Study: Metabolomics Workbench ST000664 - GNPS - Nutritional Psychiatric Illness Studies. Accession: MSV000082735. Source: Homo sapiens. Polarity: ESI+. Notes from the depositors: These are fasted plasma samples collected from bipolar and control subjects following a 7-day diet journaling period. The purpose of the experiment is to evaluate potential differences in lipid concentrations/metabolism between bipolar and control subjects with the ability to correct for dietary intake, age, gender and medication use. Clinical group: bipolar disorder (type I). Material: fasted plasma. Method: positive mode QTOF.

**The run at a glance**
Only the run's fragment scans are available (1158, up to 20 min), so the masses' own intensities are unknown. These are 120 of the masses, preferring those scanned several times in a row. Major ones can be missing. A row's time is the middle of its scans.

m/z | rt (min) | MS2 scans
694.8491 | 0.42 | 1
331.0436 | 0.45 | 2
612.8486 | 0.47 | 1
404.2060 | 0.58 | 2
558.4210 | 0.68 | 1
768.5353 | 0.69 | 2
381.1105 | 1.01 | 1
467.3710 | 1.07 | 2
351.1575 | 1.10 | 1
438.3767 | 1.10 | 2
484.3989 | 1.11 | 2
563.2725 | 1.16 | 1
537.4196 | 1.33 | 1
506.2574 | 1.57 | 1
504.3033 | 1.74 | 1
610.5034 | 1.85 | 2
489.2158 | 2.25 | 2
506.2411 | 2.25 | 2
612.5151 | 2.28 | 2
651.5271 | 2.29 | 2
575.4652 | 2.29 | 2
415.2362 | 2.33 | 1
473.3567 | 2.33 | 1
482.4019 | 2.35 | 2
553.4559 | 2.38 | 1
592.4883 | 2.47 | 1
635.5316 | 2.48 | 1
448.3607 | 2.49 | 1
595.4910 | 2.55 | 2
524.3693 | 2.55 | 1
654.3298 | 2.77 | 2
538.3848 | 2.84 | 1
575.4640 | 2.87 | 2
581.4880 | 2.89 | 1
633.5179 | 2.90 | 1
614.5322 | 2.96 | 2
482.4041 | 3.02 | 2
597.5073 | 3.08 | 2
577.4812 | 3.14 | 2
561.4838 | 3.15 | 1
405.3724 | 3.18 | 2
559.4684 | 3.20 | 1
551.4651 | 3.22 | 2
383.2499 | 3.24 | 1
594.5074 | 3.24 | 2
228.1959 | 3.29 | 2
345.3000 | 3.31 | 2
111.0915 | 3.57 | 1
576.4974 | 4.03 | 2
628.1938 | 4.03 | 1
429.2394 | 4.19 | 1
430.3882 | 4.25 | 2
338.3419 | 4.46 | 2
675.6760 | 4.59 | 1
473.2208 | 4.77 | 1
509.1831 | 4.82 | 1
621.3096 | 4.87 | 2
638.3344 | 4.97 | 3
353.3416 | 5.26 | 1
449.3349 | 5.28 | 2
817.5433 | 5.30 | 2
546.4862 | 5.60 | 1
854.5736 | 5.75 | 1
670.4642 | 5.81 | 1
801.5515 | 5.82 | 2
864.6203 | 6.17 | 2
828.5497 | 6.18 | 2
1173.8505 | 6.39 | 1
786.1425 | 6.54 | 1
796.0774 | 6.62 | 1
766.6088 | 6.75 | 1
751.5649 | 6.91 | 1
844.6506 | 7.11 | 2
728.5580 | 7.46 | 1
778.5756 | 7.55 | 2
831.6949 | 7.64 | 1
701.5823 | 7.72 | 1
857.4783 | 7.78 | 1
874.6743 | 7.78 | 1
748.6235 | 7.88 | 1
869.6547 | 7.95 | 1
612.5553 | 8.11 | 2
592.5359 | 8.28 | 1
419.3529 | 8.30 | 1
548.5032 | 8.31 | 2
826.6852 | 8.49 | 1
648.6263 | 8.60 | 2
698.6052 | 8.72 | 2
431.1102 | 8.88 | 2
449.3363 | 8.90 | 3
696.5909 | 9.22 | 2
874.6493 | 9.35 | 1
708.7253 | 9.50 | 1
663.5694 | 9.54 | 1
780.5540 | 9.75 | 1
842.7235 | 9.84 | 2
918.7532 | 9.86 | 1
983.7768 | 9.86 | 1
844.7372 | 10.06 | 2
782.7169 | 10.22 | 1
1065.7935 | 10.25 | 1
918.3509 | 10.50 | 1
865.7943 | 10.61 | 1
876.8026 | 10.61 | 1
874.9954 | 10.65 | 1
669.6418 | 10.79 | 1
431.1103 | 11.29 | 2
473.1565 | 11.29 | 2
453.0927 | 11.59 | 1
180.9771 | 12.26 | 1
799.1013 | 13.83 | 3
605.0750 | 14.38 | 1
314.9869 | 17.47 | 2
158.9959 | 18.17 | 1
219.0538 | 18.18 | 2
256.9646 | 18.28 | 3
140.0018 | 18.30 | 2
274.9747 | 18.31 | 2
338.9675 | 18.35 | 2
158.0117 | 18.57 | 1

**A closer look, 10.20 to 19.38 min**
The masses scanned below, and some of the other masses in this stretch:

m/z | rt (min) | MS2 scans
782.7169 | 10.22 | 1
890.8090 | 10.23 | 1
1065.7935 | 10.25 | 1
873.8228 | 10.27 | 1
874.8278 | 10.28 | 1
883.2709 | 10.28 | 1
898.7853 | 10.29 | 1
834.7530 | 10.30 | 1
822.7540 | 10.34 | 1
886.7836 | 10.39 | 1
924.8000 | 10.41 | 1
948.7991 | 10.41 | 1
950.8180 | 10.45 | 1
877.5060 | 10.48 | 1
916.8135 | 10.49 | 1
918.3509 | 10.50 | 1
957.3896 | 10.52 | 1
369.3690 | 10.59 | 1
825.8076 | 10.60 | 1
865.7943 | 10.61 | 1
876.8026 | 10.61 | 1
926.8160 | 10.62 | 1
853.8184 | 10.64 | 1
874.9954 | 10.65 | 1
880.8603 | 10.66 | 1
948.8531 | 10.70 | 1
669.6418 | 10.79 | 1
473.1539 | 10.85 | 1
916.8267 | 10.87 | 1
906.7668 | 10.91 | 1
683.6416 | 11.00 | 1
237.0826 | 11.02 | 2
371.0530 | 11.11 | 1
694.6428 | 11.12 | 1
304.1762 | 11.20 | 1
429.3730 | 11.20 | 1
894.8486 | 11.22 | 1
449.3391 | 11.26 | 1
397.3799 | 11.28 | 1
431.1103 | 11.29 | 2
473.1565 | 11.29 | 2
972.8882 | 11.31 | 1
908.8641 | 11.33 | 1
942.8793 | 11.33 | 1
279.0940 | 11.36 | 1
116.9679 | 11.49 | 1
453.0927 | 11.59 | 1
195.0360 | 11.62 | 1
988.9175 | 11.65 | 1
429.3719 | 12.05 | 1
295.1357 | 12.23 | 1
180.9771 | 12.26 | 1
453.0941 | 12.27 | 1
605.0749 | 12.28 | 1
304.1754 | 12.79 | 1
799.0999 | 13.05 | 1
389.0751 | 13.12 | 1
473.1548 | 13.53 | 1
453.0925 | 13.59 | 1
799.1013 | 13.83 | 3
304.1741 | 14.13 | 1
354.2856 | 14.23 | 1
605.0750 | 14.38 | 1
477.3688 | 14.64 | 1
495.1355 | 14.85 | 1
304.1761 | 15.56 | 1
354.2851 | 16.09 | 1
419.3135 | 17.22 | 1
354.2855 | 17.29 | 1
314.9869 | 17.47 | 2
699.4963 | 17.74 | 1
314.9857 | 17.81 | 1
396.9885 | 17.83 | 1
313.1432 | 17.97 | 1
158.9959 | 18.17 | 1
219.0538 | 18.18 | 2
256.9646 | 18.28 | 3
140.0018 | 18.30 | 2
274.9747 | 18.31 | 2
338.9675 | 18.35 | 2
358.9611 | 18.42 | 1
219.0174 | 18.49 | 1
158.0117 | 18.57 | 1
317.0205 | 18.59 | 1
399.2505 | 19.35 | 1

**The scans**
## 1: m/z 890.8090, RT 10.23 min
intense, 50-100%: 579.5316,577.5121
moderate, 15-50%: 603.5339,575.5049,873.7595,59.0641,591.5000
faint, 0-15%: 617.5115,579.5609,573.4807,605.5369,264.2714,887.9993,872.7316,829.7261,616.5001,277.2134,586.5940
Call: The ion is C56H108NO6+. A better scan would help confirm this.

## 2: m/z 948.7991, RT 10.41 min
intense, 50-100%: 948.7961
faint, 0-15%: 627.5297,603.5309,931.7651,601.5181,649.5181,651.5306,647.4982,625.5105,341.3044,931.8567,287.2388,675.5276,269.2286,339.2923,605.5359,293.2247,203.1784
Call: The ion is C61H106NO6+. A better scan would help confirm this.

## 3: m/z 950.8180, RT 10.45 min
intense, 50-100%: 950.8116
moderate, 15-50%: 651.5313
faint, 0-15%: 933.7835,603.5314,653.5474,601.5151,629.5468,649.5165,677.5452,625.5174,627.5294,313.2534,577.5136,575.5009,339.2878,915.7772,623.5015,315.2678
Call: The ion is C61H108NO6+.

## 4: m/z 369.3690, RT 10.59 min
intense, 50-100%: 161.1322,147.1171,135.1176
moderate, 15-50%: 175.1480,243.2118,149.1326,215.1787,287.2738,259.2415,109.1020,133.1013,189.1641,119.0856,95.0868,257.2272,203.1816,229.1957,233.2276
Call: Small ions: 161.1322 C12H17+, 149.1326 C11H17+, 147.1171 C11H15+, 135.1176 C10H15+, 133.1013 C10H13+, 119.0856 C9H11+, 109.1020 C8H13+. Formula: undetermined. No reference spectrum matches.

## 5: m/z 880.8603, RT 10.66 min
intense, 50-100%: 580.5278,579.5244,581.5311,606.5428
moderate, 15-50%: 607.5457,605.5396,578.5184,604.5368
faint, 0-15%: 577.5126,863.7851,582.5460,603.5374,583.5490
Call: Ion formula probably C56H112NO5+. The selected precursor is its M+2 isotope peak.

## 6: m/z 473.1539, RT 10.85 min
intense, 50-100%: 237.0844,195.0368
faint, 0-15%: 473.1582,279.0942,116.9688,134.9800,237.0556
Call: Formula candidates: C23H25N2O9+ 0.13. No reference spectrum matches.

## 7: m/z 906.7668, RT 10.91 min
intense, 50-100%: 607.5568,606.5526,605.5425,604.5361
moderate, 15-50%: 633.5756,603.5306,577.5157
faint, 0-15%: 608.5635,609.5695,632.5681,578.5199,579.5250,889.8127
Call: Ion formula probably C53H105NNaO8+. This ion alone may not settle the call.

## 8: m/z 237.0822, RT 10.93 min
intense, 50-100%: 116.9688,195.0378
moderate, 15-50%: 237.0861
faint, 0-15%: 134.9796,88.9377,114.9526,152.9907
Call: Reads as inorganic or metal-containing ion. (p = 0.93)

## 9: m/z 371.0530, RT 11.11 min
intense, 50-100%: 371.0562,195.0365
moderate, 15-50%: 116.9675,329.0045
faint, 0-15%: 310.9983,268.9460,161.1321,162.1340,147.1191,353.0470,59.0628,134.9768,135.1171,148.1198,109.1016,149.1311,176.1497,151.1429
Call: Reads as metal adduct ion. A better scan would help confirm this. (p = 0.76)

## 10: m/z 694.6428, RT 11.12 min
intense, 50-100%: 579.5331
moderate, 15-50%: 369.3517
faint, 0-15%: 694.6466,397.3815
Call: Ion formula probably C47H82NO2+. The selected precursor is its M+2 isotope peak.

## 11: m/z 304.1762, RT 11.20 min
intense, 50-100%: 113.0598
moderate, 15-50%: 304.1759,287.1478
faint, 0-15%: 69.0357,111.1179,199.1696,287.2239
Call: [M+NH4]+ of C14H22O6, probably C=C(C)C(=O)OCCOCCOCCOC(=O)C(=C)C. (p = 0.79). Likely class: Carboxylic acids and derivatives.
Structure candidates for C14H22O6 [M+NH4]+, most likely first: C=C(C)C(=O)OCCOCCOCCOC(=O)C(=C)C 0.79; something else 0.21
Assigned peaks: 304.1759: precursor; 287.1478: C14H23O6+ (NH3 lost); 113.0598: C6H9O2+ (piece *CCOC(=O)C(=C)C); 111.1179: C8H15+

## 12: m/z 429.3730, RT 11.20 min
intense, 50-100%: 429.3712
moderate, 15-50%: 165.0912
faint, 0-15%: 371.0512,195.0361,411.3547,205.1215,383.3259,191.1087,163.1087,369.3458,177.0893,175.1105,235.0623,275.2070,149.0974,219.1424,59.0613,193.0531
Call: Ion formula probably C29H49O2+. A better scan would help confirm this.

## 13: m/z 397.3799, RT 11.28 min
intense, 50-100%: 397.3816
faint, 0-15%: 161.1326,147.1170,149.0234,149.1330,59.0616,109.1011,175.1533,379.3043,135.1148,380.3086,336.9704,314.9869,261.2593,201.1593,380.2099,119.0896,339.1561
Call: Ion formula probably C29H49+. A better scan would help confirm this.

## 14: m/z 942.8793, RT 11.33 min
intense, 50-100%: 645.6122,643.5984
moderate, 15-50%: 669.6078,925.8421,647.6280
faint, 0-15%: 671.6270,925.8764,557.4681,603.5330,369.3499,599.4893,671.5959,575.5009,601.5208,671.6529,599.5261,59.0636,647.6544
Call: Ion formula probably C61H116NO5+. A better scan would help confirm this.

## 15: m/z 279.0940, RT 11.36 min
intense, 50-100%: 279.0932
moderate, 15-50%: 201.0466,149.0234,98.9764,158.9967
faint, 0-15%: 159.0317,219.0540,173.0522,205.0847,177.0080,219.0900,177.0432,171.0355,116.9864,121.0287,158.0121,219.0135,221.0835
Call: [M+H]+ of C18H15OP: Triphenylphosphine oxide, O=P(c1ccccc1)(c1ccccc1)c1ccccc1, or an isomer much like it.

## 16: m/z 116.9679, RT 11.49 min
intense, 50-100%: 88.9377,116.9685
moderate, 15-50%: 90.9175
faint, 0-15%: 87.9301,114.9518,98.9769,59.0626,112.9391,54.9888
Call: Reads as inorganic or metal-containing ion. (p = 0.80)

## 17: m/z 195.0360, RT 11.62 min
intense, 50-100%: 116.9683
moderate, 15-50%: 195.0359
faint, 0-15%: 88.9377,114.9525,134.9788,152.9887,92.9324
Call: Reads as inorganic or metal-containing ion. (p = 0.80)

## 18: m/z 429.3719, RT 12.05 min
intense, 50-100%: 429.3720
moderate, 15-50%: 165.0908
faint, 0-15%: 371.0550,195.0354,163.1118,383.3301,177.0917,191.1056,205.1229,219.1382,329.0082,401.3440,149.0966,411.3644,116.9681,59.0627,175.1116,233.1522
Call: Ion C29H49O2+, likely [M+H]+ of C29H48O2; structure open. (p = 0.83). Likely class: Prenol lipids.
Structure candidates for C29H48O2 [M+H]+, most likely first: Cc1c(C)c2c(c(C)c1O)CCC(C)(C=CCC(C)CCCC(C)CCCC(C)C)O2 0.25; C=C(C)C(CCC(C)CCCC(C)C)CCC1(C)CCc2c(C)c(O)c(C)c(C)c2O1 0.03; something else 0.72
Assigned peaks: 429.3720: precursor; 411.3644: C29H47O+ (H2O lost); 401.3440: C27H45O2+ (C2H4 lost); 383.3301: C27H43O+ (C2H6O lost); 219.1382: C14H19O2+; 205.1229: C13H17O2+; 177.0917: C11H13O2+; 175.1116: C12H15O+; 165.0908: C10H13O2+; 163.1118: C11H15O+; 149.0966: C10H13O+

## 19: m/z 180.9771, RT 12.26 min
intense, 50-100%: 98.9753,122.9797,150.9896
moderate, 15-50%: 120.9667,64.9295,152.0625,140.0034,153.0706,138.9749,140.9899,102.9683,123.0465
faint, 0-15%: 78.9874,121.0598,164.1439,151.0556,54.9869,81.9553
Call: Reads as inorganic or metal-containing ion. (p = 0.80)

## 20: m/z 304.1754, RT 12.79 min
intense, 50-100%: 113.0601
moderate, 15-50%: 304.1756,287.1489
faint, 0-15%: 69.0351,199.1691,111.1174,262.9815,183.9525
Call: [M+NH4]+ of C14H22O6, probably C=C(C)C(=O)OCCOCCOCCOC(=O)C(=C)C. (p = 0.79). Likely class: Carboxylic acids and derivatives.
Structure candidates for C14H22O6 [M+NH4]+, most likely first: C=C(C)C(=O)OCCOCCOCCOC(=O)C(=C)C 0.79; something else 0.21
Assigned peaks: 304.1756: precursor; 287.1489: C14H23O6+ (NH3 lost); 199.1691: C12H23O2+; 113.0601: C6H9O2+ (piece *CCOC(=O)C(=C)C); 111.1174: C8H15+

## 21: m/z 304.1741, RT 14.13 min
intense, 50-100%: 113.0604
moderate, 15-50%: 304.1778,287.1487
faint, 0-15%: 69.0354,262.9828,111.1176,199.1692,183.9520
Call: [M+NH4]+ of C14H22O6, probably C=C(C)C(=O)OCCOCCOCCOC(=O)C(=C)C. (p = 0.79). Likely class: Carboxylic acids and derivatives.
Structure candidates for C14H22O6 [M+NH4]+, most likely first: C=C(C)C(=O)OCCOCCOCCOC(=O)C(=C)C 0.79; something else 0.21
Assigned peaks: 304.1778: precursor; 287.1487: C14H23O6+ (NH3 lost); 113.0604: C6H9O2+ (piece *CCOC(=O)C(=C)C)

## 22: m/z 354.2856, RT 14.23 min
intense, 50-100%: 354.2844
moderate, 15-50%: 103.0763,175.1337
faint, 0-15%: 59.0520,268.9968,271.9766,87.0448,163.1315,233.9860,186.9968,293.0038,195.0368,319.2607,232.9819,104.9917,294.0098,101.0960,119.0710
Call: Small ions: 119.0710 C5H11O3+, 103.0763 C5H11O2+, 87.0448 C4H7O2+. Formula: undetermined. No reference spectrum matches.

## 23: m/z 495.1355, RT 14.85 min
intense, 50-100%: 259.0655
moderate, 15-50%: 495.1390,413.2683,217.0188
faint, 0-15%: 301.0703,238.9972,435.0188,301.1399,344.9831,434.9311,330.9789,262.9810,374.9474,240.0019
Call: Formula candidates: C19H27O15+ 0.15; C20H23N4O11+ 0.09. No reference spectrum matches.

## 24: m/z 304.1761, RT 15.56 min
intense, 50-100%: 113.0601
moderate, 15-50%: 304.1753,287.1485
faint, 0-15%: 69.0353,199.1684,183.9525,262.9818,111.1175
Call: [M+NH4]+ of C14H22O6, probably C=C(C)C(=O)OCCOCCOCCOC(=O)C(=C)C. (p = 0.79). Likely class: Carboxylic acids and derivatives.
Structure candidates for C14H22O6 [M+NH4]+, most likely first: C=C(C)C(=O)OCCOCCOCCOC(=O)C(=C)C 0.79; something else 0.21
Assigned peaks: 304.1753: precursor; 287.1485: C14H23O6+ (NH3 lost); 113.0601: C6H9O2+ (piece *CCOC(=O)C(=C)C)

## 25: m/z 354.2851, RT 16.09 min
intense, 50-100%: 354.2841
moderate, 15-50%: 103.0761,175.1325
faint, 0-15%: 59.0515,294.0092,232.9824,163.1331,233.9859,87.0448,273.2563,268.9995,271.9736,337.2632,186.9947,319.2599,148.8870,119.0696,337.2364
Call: Small ions: 163.1331 C8H19O3+, 119.0696 C5H11O3+, 103.0761 C5H11O2+, 87.0448 C4H7O2+. Formula: undetermined. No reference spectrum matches.

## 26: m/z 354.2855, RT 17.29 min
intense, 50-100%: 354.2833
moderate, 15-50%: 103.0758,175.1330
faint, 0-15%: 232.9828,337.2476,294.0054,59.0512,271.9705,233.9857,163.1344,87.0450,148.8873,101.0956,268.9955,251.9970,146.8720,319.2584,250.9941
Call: Ion formula probably C17H40NO6+. A better scan would help confirm this. (p = 0.64).
Structure candidates for C17H36O6 [M+NH4]+, most likely first: CCCCOCCOCCOCOCCOCCOCCCC 0.22; something else 0.78
Assigned peaks: 354.2833: precursor; 175.1330: C9H19O3+; 103.0758: C5H11O2+; 101.0956: C6H13O+; 87.0450: C4H7O2+

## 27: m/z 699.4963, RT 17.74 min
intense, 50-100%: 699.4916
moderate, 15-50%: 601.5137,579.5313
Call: Ion formula probably C37H73NaO8P+. A better scan would help confirm this. (p = 0.66).
Assigned peaks: 699.4916: precursor; 601.5137: C37H70NaO4+ (H3PO4 lost); 579.5313: C35H72NaO4+

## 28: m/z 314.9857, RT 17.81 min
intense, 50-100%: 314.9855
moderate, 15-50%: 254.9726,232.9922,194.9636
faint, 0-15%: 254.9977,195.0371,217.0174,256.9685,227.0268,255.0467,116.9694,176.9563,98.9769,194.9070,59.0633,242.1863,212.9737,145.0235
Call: Reads as inorganic or metal-containing ion. A better scan would help confirm this. (p = 0.78)

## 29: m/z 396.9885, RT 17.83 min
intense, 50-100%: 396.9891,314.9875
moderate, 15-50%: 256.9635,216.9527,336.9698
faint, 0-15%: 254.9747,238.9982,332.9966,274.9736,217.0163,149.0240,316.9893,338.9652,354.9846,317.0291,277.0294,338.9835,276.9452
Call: Reads as inorganic or metal-containing ion. (p = 0.80)

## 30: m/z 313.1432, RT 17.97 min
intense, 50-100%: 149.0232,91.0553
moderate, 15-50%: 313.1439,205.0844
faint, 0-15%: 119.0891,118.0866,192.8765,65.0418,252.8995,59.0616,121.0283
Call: Small ions: 118.0866 C5H12NO2+, 91.0553 C7H7+. Formula: undetermined. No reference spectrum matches.

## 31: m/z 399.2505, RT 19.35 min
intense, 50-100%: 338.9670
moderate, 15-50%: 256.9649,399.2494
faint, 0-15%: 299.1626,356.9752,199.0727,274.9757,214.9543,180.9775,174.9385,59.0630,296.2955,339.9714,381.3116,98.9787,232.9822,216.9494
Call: Ion formula probably C18H40O7P+. Some main peaks are unassigned, so the spectrum may be mixed.

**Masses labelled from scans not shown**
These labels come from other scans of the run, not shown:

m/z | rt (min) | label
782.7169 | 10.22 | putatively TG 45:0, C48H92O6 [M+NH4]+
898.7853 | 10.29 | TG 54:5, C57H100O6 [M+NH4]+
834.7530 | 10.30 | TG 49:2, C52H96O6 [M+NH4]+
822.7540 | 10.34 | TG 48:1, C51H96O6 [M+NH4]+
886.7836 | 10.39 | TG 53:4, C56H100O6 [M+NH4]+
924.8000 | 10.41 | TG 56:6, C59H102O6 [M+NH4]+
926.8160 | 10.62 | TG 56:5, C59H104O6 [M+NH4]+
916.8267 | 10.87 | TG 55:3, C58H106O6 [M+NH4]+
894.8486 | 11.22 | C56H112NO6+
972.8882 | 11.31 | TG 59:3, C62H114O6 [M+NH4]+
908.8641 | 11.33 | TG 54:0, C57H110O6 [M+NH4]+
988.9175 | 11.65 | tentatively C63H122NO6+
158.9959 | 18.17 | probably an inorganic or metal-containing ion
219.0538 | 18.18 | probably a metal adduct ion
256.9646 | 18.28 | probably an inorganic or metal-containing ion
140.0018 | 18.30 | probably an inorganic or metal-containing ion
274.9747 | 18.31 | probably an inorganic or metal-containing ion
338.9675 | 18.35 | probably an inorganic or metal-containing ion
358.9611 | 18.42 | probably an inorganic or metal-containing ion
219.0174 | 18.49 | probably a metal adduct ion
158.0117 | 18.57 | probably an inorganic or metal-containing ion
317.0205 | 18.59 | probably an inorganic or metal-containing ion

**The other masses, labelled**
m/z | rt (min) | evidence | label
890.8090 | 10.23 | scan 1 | probably C56H108NO6+
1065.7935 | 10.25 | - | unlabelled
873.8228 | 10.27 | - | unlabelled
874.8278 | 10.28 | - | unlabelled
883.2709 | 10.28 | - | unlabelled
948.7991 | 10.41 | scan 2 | probably C61H106NO6+
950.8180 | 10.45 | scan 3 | probably C61H108NO6+
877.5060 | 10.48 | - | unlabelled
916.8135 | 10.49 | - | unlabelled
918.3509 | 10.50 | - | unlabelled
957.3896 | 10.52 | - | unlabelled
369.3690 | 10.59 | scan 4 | unlabelled
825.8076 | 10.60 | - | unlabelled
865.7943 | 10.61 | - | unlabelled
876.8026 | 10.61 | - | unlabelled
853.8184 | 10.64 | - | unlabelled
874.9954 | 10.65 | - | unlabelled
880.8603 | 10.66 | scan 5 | perhaps an isotope peak of C56H112NO5+
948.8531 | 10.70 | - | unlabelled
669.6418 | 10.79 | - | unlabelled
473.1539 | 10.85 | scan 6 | unlabelled
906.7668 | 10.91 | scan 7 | tentatively C53H105NNaO8+
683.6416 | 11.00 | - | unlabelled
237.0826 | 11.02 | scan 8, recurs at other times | probably an inorganic or metal-containing ion (perhaps background, or a peak's tail)
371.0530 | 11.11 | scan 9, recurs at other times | probably a metal adduct ion (perhaps background, or a peak's tail)
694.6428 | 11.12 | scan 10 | perhaps an isotope peak of C47H82NO2+
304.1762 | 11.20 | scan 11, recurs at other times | likely C=C(C)C(=O)OCCOCCOCCOC(=O)C(=C)C, C14H22O6 [M+NH4]+, usually a lab contaminant (perhaps background, or a peak's tail)
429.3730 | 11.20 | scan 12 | tentatively C29H49O2+
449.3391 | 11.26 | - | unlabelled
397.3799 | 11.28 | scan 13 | tentatively C29H49+
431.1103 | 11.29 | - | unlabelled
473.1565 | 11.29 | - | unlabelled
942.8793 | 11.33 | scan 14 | tentatively C61H116NO5+
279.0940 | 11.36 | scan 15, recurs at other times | likely Triphenylphosphine oxide or an isomer, C18H15OP [M+H]+, usually a lab contaminant (perhaps background, or a peak's tail)
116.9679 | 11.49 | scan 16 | probably an inorganic or metal-containing ion
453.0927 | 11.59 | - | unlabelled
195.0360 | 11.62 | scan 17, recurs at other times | probably an inorganic or metal-containing ion (perhaps background, or a peak's tail)
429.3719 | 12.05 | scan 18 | probably C29H48O2 [M+H]+
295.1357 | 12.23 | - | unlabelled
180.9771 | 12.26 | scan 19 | probably an inorganic or metal-containing ion
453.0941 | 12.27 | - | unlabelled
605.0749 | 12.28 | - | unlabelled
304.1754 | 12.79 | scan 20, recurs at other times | likely C=C(C)C(=O)OCCOCCOCCOC(=O)C(=C)C, C14H22O6 [M+NH4]+, usually a lab contaminant (perhaps background, or a peak's tail)
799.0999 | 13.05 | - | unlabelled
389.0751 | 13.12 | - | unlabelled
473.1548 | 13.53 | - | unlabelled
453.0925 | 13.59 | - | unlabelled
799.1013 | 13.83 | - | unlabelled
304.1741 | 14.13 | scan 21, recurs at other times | likely C=C(C)C(=O)OCCOCCOCCOC(=O)C(=C)C, C14H22O6 [M+NH4]+, usually a lab contaminant (perhaps background, or a peak's tail)
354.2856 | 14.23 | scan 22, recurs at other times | unlabelled (perhaps background, or a peak's tail)
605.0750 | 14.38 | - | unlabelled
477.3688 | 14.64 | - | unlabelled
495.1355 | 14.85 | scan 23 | unlabelled
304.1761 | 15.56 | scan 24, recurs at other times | likely C=C(C)C(=O)OCCOCCOCCOC(=O)C(=C)C, C14H22O6 [M+NH4]+, usually a lab contaminant (perhaps background, or a peak's tail)
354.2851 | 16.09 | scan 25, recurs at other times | unlabelled (perhaps background, or a peak's tail)
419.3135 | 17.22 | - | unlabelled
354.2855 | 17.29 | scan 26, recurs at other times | tentatively C17H40NO6+ (perhaps background, or a peak's tail)
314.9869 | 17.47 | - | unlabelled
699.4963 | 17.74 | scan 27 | tentatively C37H73NaO8P+
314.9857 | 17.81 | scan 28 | probably an inorganic or metal-containing ion
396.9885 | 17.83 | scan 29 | probably an inorganic or metal-containing ion
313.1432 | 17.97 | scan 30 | unlabelled
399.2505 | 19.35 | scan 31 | tentatively C18H40O7P+ (the spectrum may be mixed)